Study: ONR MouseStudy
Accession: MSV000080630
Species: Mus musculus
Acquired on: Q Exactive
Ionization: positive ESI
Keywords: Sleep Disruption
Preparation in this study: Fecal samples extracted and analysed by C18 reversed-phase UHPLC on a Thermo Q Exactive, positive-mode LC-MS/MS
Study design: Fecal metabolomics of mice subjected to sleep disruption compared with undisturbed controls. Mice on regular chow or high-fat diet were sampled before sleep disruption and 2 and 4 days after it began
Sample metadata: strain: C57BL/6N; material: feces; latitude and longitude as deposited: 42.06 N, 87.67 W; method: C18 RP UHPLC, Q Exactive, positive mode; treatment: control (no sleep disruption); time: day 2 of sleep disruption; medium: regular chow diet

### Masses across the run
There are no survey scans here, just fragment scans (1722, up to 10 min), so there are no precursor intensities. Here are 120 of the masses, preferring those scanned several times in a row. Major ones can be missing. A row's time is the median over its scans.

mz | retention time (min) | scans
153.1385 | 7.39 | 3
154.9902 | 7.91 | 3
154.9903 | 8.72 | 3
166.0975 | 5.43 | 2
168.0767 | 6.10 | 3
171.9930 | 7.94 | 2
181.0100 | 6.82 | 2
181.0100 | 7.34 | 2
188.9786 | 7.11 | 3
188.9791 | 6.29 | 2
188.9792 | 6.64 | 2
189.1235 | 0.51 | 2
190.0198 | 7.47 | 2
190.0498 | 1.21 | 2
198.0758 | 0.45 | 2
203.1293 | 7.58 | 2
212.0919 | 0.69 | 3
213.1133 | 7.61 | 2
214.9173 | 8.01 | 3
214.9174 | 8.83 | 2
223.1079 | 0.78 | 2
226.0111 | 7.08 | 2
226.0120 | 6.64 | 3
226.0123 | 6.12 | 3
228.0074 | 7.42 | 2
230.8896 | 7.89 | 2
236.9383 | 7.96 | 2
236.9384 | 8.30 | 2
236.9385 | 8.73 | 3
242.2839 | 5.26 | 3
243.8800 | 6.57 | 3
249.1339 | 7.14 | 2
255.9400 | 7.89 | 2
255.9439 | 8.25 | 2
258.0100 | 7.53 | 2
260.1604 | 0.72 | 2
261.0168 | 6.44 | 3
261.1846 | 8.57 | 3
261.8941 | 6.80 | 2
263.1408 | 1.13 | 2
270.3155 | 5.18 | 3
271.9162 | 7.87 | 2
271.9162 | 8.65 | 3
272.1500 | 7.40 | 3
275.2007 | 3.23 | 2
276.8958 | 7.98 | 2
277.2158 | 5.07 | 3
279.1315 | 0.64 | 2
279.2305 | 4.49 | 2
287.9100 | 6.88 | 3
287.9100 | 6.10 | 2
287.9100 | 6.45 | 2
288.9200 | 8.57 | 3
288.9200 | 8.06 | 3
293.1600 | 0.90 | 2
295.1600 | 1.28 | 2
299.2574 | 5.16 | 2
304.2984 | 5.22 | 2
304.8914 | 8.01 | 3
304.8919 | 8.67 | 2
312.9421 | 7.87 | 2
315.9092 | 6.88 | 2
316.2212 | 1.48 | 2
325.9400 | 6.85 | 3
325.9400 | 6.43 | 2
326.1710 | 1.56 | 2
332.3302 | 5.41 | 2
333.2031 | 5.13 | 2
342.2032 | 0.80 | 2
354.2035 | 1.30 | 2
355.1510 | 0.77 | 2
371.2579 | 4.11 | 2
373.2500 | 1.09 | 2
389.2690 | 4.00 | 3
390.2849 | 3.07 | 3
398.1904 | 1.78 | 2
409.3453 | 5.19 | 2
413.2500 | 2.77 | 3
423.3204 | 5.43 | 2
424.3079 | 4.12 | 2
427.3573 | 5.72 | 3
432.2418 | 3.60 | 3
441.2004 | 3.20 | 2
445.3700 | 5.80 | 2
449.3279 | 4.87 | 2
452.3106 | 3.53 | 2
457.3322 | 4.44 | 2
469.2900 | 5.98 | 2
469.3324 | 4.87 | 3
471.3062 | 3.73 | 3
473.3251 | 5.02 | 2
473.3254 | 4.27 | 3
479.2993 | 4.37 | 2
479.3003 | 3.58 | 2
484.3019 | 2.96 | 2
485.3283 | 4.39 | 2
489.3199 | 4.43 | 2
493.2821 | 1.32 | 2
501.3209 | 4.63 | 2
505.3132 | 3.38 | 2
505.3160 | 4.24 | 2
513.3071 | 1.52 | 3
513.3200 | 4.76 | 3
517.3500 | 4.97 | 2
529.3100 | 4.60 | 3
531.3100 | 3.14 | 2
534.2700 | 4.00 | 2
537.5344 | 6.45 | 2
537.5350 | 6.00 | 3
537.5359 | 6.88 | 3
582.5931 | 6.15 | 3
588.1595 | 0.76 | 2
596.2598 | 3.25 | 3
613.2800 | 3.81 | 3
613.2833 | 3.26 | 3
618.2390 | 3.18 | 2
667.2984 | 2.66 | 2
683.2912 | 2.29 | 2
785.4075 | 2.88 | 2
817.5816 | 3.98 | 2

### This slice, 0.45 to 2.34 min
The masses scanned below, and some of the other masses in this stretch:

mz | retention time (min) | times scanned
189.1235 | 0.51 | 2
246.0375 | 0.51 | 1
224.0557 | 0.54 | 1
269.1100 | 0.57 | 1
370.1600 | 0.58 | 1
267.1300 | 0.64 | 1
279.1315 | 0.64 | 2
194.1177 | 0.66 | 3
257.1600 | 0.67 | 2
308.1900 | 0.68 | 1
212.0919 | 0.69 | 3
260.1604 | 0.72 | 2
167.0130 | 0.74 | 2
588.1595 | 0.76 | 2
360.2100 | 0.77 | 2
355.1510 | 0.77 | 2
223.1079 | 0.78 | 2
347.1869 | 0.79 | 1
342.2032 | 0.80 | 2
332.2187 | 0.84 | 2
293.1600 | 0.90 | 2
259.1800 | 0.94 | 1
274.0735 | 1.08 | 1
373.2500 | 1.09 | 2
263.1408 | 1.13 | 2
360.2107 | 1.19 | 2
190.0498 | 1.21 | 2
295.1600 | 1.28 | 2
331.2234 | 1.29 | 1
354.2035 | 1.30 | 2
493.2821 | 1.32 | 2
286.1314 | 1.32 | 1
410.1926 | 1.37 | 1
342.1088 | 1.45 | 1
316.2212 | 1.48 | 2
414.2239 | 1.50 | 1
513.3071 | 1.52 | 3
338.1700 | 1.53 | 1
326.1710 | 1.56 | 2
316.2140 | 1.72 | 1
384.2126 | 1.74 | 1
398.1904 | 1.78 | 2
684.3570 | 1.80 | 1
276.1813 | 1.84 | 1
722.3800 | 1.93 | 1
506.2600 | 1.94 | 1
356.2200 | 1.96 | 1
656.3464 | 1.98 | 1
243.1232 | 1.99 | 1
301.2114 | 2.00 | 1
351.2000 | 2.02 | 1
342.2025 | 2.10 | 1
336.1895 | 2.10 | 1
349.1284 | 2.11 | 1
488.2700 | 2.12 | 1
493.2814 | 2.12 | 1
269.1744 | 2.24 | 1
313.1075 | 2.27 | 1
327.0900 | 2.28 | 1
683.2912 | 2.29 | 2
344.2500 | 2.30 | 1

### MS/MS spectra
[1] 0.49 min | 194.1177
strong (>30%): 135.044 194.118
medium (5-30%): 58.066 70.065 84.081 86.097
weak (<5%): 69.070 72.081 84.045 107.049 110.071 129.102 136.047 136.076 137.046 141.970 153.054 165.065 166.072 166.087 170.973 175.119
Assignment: C11H16NO2+; most likely C11H15NO2 as [M+H]+. No structure assigned. Confidence 0.90.
Fragment ions:
58.066 = C3H8N+ (C8H8O2 lost)
69.070 = C5H9+ (C6H7NO2 lost)
70.065 = C4H8N+ (C7H8O2 lost)
72.081 = C4H10N+ (C7H6O2 lost)
84.045 = C4H6NO+ (C7H10O lost)
84.081 = C5H10N+ (C6H6O2 lost)
86.097 = C5H12N+ (C6H4O2 lost)
107.049 = C7H7O+ (C4H9NO lost)
135.044 = C8H7O2+ (C3H9N lost)
136.076 = C8H10NO+ (C3H6O lost)
166.087 = C9H12NO2+ (C2H4 lost)
194.118 = C11H16NO2+ precursor

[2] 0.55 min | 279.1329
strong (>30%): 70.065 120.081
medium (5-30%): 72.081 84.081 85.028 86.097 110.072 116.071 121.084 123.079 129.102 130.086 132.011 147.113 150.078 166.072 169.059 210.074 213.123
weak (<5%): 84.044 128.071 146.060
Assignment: C14H19N2O4+; most likely C14H18N2O4 as [M+H]+. No structure assigned. Confidence 0.87. Class: Carboxylic acids and derivatives. A better scan would help confirm this.
Fragment ions:
70.065 = C4H8N+
72.081 = C4H10N+
84.044 = C4H6NO+ (C10H13NO3 lost)
84.081 = C5H10N+ (C9H9NO4 lost)
85.028 = C4H5O2+ (C10H14N2O2 lost)
86.097 = C5H12N+ (C9H7NO4 lost)
116.071 = C5H10NO2+ (C9H9NO2 lost)
120.081 = C8H10N+ (C6H9NO4 lost)
123.079 = C8H11O+ (C6H8N2O3 lost)
128.071 = C6H10NO2+ (C8H9NO2 lost)
129.102 = C6H13N2O+ (C8H6O3 lost)
130.086 = C6H12NO2+ (C8H7NO2 lost)
146.060 = C9H8NO+ (C5H11NO3 lost)
147.113 = C6H15N2O2+ (C8H4O2 lost)
150.078 = C8H10N2O+•
213.123 = C10H17N2O3+ (C4H2O lost)

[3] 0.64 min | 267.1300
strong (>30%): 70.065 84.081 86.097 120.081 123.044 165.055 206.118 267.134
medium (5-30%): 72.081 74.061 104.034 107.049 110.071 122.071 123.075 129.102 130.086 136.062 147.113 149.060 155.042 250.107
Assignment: Best ion formula, uncertain: C11H20N2NaO4+. Another ion of the same compound would help confirm this. Confidence 0.82.
Fragment ions:
70.065 = C4H8N+ (C7H12NNaO4 lost)
72.081 = C4H10N+ (C7H10NNaO4 lost)
74.061 = C3H8NO+ (C8H12NNaO3 lost)
84.081 = C5H10N+ (C6H10NNaO4 lost)
86.097 = C5H12N+ (C6H8NNaO4 lost)
104.034 = C3H6NO3+ (C8H14NNaO lost)
107.049 = C7H7O+
120.081 = C8H10N+
123.044 = C7H7O2+
129.102 = C6H13N2O+ (C5H7NaO3 lost)
130.086 = C6H12NO2+ (C5H8NNaO2 lost)
136.062 = C4H10NO4+ (C7H10NNa lost)
147.113 = C6H15N2O2+ (C5H5NaO2 lost)
149.060 = C9H9O2+
155.042 = C4H8N2NaO3+ (C7H12O lost)
165.055 = C9H9O3+
267.134 = C11H20N2NaO4+ precursor

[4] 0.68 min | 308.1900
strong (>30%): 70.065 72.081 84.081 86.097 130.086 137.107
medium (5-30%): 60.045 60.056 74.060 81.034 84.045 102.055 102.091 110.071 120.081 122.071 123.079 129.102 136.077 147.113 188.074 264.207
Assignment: Low-mass fragments fit 137.107 C8H13N2+, 120.081 C8H10N+, 102.055 C4H8NO2+, 86.097 C5H12N+, 84.081 C5H10N+, 84.045 C4H6NO+, 74.060 C3H8NO+, 72.081 C4H10N+, 70.065 C4H8N+, 60.045 C2H6NO+. Commonly read as 120.081 (phenylalanine immonium), 86.097 (leucine or isoleucine immonium), 84.081 (lysine or pipecolate immonium), though other structures fit. Formula candidates: C14H30NO4S+ 0.10.

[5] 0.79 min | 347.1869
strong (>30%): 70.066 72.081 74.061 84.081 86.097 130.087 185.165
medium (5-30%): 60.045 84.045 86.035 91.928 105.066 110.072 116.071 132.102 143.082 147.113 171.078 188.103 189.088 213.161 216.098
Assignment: Low-mass fragments fit 116.071 C5H10NO2+, 86.097 C5H12N+, 84.081 C5H10N+, 84.045 C4H6NO+, 74.061 C3H8NO+, 72.081 C4H10N+, 70.066 C4H8N+, 60.045 C2H6NO+. Commonly read as 86.097 (leucine or isoleucine immonium), 84.081 (lysine or pipecolate immonium), 70.066 (proline immonium), though other structures fit.

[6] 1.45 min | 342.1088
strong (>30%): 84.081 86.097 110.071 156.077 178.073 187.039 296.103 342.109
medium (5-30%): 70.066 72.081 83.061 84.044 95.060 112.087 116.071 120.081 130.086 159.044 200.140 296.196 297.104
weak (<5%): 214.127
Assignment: C17H16N3O5+; most likely C17H15N3O5 as [M+H]+. No structure assigned. Confidence 0.73.
Fragment ions:
70.066 = C4H8N+
83.061 = C4H7N2+
84.044 = C4H6NO+
84.081 = C5H10N+
95.060 = C5H7N2+
110.071 = C5H8N3+
112.087 = C5H10N3+
116.071 = C5H10NO2+
120.081 = C8H10N+
156.077 = C6H10N3O2+ (C11H6O3 lost)
159.044 = C10H7O2+ (C7H9N3O3 lost)
178.073 = C9H10N2O2+•
187.039 = C11H7O3+ (C6H9N3O2 lost)
296.103 = C16H14N3O3+ (CH2O2 lost)
342.109 = C17H16N3O5+ precursor

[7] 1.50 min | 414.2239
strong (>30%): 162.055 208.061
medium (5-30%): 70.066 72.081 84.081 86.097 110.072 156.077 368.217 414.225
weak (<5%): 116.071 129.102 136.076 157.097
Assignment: Formula candidates: C19H32N3O7+ 0.71. Top candidate: [M+H]+ of C19H31N3O7. Under C19H32N3O7+: assigned ions: 368.217 C18H30N3O5+, 208.061 C10H10NO4+, 162.055 C9H8NO2+, 157.097 C7H13N2O2+, 156.077 C6H10N3O2+, 129.102 C6H13N2O+, 116.071 C5H10NO2+, 110.072 C5H8N3+, 86.097 C5H12N+, 84.081 C5H10N+, 72.081 C4H10N+, 70.066 C4H8N+.

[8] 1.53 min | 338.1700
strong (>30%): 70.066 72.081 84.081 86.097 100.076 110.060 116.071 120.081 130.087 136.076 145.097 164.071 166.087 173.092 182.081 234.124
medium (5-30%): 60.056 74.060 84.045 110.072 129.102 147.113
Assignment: C16H24N3O5+; most likely C16H23N3O5 as [M+H]+. No structure assigned. Confidence 0.90.
Fragment ions:
70.066 = C4H8N+
72.081 = C4H10N+
74.060 = C3H8NO+
84.045 = C4H6NO+
84.081 = C5H10N+
86.097 = C5H12N+
100.076 = C5H10NO+
110.060 = C6H8NO+
110.072 = C5H8N3+
116.071 = C5H10NO2+
120.081 = C8H10N+
129.102 = C6H13N2O+
130.087 = C6H12NO2+
136.076 = C8H10NO+
145.097 = C6H13N2O2+ (C10H11NO3 lost)
147.113 = C6H15N2O2+ (C10H9NO3 lost)
164.071 = C9H10NO2+ (C7H14N2O3 lost)
166.087 = C9H12NO2+ (C7H12N2O3 lost)
173.092 = C7H13N2O3+ (C9H11NO2 lost)
182.081 = C9H12NO3+ (C7H12N2O2 lost)
234.124 = C12H16N3O2+ (C4H8O3 lost)

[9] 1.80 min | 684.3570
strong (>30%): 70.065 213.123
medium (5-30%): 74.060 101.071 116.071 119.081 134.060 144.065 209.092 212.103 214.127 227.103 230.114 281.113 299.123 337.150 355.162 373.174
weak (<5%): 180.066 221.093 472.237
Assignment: C30H50N7O11+; most likely C30H49N7O11 as [M+H]+. No structure assigned. Confidence 0.89.
Fragment ions:
70.065 = C4H8N+
74.060 = C3H8NO+
101.071 = C4H9N2O+
116.071 = C5H10NO2+
119.081 = C4H11N2O2+
134.060 = C8H8NO+
144.065 = C6H10NO3+
209.092 = C10H13N2O3+
212.103 = C9H14N3O3+
213.123 = C10H17N2O3+
Ranked candidates for C30H49N7O11 [M+H]+:
CC(=O)NC(C(=O)NC(C(=O)NC(CCC(N)=O)C(=O)NC(C(=O)N1CCCC1C(=O)N1CCCC1C(=O)O)C(C)C)C(C)O)C(C)O (in silico), p=20%
not listed, p=80%

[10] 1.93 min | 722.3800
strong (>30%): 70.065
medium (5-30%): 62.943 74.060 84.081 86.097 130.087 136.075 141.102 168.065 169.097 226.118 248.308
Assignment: Low-mass fragments fit 86.097 C5H12N+, 84.081 C5H10N+, 74.060 C3H8NO+, 70.065 C4H8N+. Commonly read as 86.097 (leucine or isoleucine immonium), 70.065 (proline immonium), though other structures fit.

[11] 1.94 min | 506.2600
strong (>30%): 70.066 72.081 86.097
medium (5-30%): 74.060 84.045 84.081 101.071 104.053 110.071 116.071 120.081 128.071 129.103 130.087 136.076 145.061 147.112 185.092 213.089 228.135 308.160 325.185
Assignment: Tentatively CCC(C)C(NC(=O)C1CCCN1C(=O)C(N)CC(N)=O)C(=O)NC(Cc1ccc(O)cc1)C(=O)O or a related isomer (C24H35N5O7, [M+H]+). Confidence 0.51.
Fragment ions:
70.066 = C4H8N+
72.081 = C4H10N+
74.060 = C3H8NO+
84.045 = C4H6NO+
84.081 = C5H10N+
86.097 = C5H12N+
101.071 = C4H9N2O+
110.071 = C5H8N3+
116.071 = C5H10NO2+
120.081 = C8H10N+
128.071 = C6H10NO2+
129.103 = C6H13N2O+
130.087 = C6H12NO2+
136.076 = C8H10NO+
145.061 = C5H9N2O3+
147.112 = C6H15N2O2+
185.092 = C8H13N2O3+
228.135 = C10H18N3O3+
308.160 = C15H22N3O4+ (C9H14N2O3 lost)
325.185 = C15H25N4O4+ (C9H11NO3 lost)
Ranked candidates for C24H35N5O7 [M+H]+:
CCC(C)C(NC(=O)C1CCCN1C(=O)C(N)CC(N)=O)C(=O)NC(Cc1ccc(O)cc1)C(=O)O, p=36%
CC(C)CC(NC(=O)C1CCCN1C(=O)C(N)CC(N)=O)C(=O)NC(Cc1ccc(O)cc1)C(=O)O, p=6%
not listed, p=58%

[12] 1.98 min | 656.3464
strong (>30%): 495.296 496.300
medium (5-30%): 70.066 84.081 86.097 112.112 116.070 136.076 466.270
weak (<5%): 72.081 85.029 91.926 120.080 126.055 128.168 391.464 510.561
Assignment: Best ion formula, uncertain: C26H54N7O8S2+. Another ion of the same compound would help confirm this. Confidence 0.61.
Fragment ions:
70.066 = C4H8N+
72.081 = C4H10N+
84.081 = C5H10N+
85.029 = C4H5O2+
86.097 = C5H12N+
112.112 = C7H14N+
116.070 = C5H10NO2+
126.055 = C6H8NO2+
136.076 = C8H10NO+

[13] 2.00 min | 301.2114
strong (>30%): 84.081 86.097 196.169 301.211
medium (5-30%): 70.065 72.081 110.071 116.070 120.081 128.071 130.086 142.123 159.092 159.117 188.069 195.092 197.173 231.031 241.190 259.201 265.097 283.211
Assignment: C15H29N2O4+; most likely C15H28N2O4 as [M+H]+. No structure assigned. Confidence 0.83.
Fragment ions:
70.065 = C4H8N+
72.081 = C4H10N+
84.081 = C5H10N+
86.097 = C5H12N+
116.070 = C5H10NO2+ (C10H19NO2 lost)
120.081 = C8H10N+
128.071 = C6H10NO2+ (C9H19NO2 lost)
130.086 = C6H12NO2+ (C9H17NO2 lost)
142.123 = C8H16NO+ (C7H13NO3 lost)
159.092 = C10H11N2+
159.117 = C12H15+
196.169 = C12H22NO+ (C3H7NO3 lost)
241.190 = C13H25N2O2+ (C2H4O2 lost)
259.201 = C13H27N2O3+ (C2H2O lost)
301.211 = C15H29N2O4+ precursor
Ranked candidates for C15H28N2O4 [M+H]+:
CCCCCCC(=O)NCCCCC(NC(C)=O)C(=O)O (in silico), p=15%
CCCCCCC(=O)NC(CCCCNC(C)=O)C(=O)O (in silico), p=3%
not listed, p=82%

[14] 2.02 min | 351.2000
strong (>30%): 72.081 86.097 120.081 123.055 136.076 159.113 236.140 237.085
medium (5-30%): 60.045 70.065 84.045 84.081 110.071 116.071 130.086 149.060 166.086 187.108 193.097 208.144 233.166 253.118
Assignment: Low-mass fragments fit 120.081 C8H10N+, 116.071 C5H10NO2+, 86.097 C5H12N+, 84.081 C5H10N+, 84.045 C4H6NO+, 72.081 C4H10N+, 70.065 C4H8N+, 60.045 C2H6NO+. Commonly read as 120.081 (phenylalanine immonium), 86.097 (leucine or isoleucine immonium), 84.081 (lysine or pipecolate immonium), though other structures fit.

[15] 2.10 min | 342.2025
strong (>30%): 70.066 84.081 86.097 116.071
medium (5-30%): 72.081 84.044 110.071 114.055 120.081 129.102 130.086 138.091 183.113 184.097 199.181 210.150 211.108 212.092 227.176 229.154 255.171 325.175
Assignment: C16H28N3O5+ fits the precursor's mass; [M+H]+ of C16H27N3O5. Structure not assigned.
Fragment ions:
70.066 = C4H8N+
72.081 = C4H10N+
84.044 = C4H6NO+
84.081 = C5H10N+
86.097 = C5H12N+
110.071 = C5H8N3+
114.055 = C5H8NO2+
116.071 = C5H10NO2+
120.081 = C8H10N+
129.102 = C6H13N2O+
130.086 = C6H12NO2+
138.091 = C8H12NO+
183.113 = C9H15N2O2+ (C7H13NO3 lost)
184.097 = C9H14NO3+ (C7H14N2O2 lost)
199.181 = C11H23N2O+ (C5H5NO4 lost)
210.150 = C12H20NO2+ (C4H8N2O3 lost)
211.108 = C10H15N2O3+ (C6H13NO2 lost)
212.092 = C10H14NO4+ (C6H14N2O lost)
227.176 = C12H23N2O2+ (C4H5NO3 lost)
229.154 = C11H21N2O3+ (C5H7NO2 lost)
255.171 = C13H23N2O3+ (C3H5NO2 lost)
325.175 = C16H25N2O5+ (NH3 lost)

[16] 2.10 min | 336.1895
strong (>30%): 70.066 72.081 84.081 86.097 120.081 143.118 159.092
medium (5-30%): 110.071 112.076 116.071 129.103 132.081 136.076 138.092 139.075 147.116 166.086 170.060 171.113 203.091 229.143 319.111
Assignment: C17H26N3O4+; most likely C17H25N3O4 as [M+H]+. No structure assigned. Confidence 0.96.
Fragment ions:
70.066 = C4H8N+
72.081 = C4H10N+
84.081 = C5H10N+
86.097 = C5H12N+
110.071 = C5H8N3+
112.076 = C6H10NO+
116.071 = C5H10NO2+
120.081 = C8H10N+
129.103 = C6H13N2O+
132.081 = C9H10N+
136.076 = C8H10NO+
138.092 = C8H12NO+ (C9H14N2O3 lost)
139.075 = C8H11O2+ (C9H15N3O2 lost)
143.118 = C7H15N2O+ (C10H11NO3 lost)
147.116 = C11H15+ (C6H11N3O4 lost)
159.092 = C10H11N2+ (C7H15NO4 lost)
166.086 = C9H12NO2+ (C8H14N2O2 lost)
170.060 = C11H8NO+
171.113 = C8H15N2O2+ (C9H11NO2 lost)
229.143 = C12H21O4+ (C5H5N3 lost)
Ranked candidates for C17H25N3O4 [M+H]+:
Gly-Leu-Phe, CC(C)CC(NC(=O)CN)C(=O)NC(Cc1ccccc1)C(=O)O, p=8%
Ala-Val-Phe, CC(N)C(=O)NC(C(=O)NC(Cc1ccccc1)C(=O)O)C(C)C, p=6%
Val-Ala-Phe, CC(NC(=O)C(N)C(C)C)C(=O)NC(Cc1ccccc1)C(=O)O, p=4%
not listed, p=82%

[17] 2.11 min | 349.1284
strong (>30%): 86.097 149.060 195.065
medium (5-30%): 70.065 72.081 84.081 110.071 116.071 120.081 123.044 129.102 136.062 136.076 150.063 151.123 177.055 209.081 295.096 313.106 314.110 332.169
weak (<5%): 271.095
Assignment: Neutral losses: 2 H2O to 313.106. Low-mass fragments fit 151.123 C9H15N2+, 120.081 C8H10N+, 116.071 C5H10NO2+, 86.097 C5H12N+, 84.081 C5H10N+, 72.081 C4H10N+, 70.065 C4H8N+. Commonly read as 86.097 (leucine or isoleucine immonium), 84.081 (lysine or pipecolate immonium), 70.065 (proline immonium), though other structures fit.

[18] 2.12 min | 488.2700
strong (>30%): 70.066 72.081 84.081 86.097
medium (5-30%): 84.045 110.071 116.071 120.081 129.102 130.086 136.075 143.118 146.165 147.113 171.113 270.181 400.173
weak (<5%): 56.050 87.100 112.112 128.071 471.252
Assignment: C21H38N5O8+; most likely C21H37N5O8 as [M+H]+. No structure assigned. Confidence 0.89.
Fragment ions:
56.050 = C3H6N+
70.066 = C4H8N+
72.081 = C4H10N+
84.045 = C4H6NO+
84.081 = C5H10N+
86.097 = C5H12N+
110.071 = C5H8N3+
112.112 = C7H14N+
116.071 = C5H10NO2+
120.081 = C8H10N+
128.071 = C6H10NO2+
129.102 = C6H13N2O+
130.086 = C6H12NO2+
136.075 = C8H10NO+
143.118 = C7H15N2O+
146.165 = C7H20N3+
147.113 = C6H15N2O2+
171.113 = C8H15N2O2+
270.181 = C13H24N3O3+
400.173 = C17H26N3O8+ (C4H12N2 lost)

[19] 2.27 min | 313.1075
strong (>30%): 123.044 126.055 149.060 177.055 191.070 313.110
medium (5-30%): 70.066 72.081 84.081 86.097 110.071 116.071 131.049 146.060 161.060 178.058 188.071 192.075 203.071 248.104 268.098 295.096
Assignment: Low-mass fragments fit 116.071 C5H10NO2+, 86.097 C5H12N+, 84.081 C5H10N+, 72.081 C4H10N+, 70.066 C4H8N+. Commonly read as 86.097 (leucine or isoleucine immonium), 84.081 (lysine or pipecolate immonium), 70.066 (proline immonium), though other structures fit.

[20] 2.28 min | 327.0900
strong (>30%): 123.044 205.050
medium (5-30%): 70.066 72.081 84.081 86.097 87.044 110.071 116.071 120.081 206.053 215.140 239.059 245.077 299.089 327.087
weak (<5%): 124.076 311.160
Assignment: Low-mass fragments fit 120.081 C8H10N+, 116.071 C5H10NO2+, 87.044 C4H7O2+, 86.097 C5H12N+, 84.081 C5H10N+, 72.081 C4H10N+, 70.066 C4H8N+. Commonly read as 86.097 (leucine or isoleucine immonium), 70.066 (proline immonium), though other structures fit. Formula candidates: C10H16N4NaO7+ 0.09.

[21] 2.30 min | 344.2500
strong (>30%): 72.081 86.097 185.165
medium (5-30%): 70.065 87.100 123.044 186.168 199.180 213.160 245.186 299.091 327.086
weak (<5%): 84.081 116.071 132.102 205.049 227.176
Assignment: Low-mass fragments fit 86.097 C5H12N+, 72.081 C4H10N+, 70.065 C4H8N+. Commonly read as 86.097 (leucine or isoleucine immonium), though other structures fit.

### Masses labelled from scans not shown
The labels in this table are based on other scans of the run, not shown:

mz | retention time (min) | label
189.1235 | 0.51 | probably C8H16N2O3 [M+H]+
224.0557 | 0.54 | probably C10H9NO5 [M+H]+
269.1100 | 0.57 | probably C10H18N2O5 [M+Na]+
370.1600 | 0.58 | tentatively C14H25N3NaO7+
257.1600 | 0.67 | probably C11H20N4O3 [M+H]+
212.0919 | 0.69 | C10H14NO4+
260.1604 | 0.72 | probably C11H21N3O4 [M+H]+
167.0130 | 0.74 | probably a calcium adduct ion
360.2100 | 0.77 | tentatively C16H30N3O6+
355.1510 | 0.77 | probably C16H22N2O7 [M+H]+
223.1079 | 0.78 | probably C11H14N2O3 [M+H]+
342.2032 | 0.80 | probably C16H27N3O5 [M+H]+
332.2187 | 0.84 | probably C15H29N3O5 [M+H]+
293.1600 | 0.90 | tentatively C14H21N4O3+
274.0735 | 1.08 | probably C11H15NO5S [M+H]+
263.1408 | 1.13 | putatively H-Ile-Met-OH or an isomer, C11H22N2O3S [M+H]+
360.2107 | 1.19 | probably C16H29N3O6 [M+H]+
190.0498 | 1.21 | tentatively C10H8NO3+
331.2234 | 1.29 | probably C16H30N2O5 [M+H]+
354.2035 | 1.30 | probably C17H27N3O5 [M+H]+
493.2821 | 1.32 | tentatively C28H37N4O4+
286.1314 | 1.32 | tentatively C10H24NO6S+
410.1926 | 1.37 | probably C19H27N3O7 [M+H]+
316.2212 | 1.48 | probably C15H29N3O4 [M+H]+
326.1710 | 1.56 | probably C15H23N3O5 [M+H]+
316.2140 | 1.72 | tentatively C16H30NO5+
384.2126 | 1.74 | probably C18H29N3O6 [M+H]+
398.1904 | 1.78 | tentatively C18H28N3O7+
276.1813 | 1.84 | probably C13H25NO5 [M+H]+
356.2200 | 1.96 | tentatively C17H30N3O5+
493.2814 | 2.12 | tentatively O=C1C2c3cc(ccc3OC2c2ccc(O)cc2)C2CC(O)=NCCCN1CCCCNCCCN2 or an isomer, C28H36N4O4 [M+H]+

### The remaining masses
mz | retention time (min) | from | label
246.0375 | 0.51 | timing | probably [M+Na]+ of the molecule that gives 224.0557 (C10H9NO5)
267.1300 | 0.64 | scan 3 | tentatively C11H20N2NaO4+
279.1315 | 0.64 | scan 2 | probably C14H18N2O4 [M+H]+
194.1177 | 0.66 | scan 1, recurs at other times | probably C11H15NO2 [M+H]+ (perhaps background, or a peak's tail)
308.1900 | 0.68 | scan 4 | not assigned
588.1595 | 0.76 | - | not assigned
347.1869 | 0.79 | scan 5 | not assigned
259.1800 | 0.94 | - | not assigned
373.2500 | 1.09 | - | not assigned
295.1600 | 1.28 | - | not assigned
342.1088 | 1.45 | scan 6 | probably C17H15N3O5 [M+H]+
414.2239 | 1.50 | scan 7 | not assigned
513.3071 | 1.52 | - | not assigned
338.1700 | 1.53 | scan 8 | probably C16H23N3O5 [M+H]+
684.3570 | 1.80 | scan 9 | probably C30H49N7O11 [M+H]+
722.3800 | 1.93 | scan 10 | not assigned
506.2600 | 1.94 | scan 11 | tentatively CCC(C)C(NC(=O)C1CCCN1C(=O)C(N)CC(N)=O)C(=O)NC(Cc1ccc(O)cc1)C(=O)O or an isomer, C24H35N5O7 [M+H]+
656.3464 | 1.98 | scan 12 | tentatively C26H54N7O8S2+
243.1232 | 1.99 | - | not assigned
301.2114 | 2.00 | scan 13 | probably C15H28N2O4 [M+H]+
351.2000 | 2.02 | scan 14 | not assigned
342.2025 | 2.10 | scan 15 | probably C16H27N3O5 [M+H]+
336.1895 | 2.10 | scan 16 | probably C17H25N3O4 [M+H]+
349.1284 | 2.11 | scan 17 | not assigned
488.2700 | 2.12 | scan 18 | probably C21H37N5O8 [M+H]+
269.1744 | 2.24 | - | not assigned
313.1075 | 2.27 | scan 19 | not assigned
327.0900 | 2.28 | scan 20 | not assigned
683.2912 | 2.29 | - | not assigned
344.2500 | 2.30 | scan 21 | not assigned

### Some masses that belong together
- At 0.54 min, 2 masses probably come from one molecule, C10H9NO5: 224.0557 [M+H]+ and 246.0375 [M+Na]+.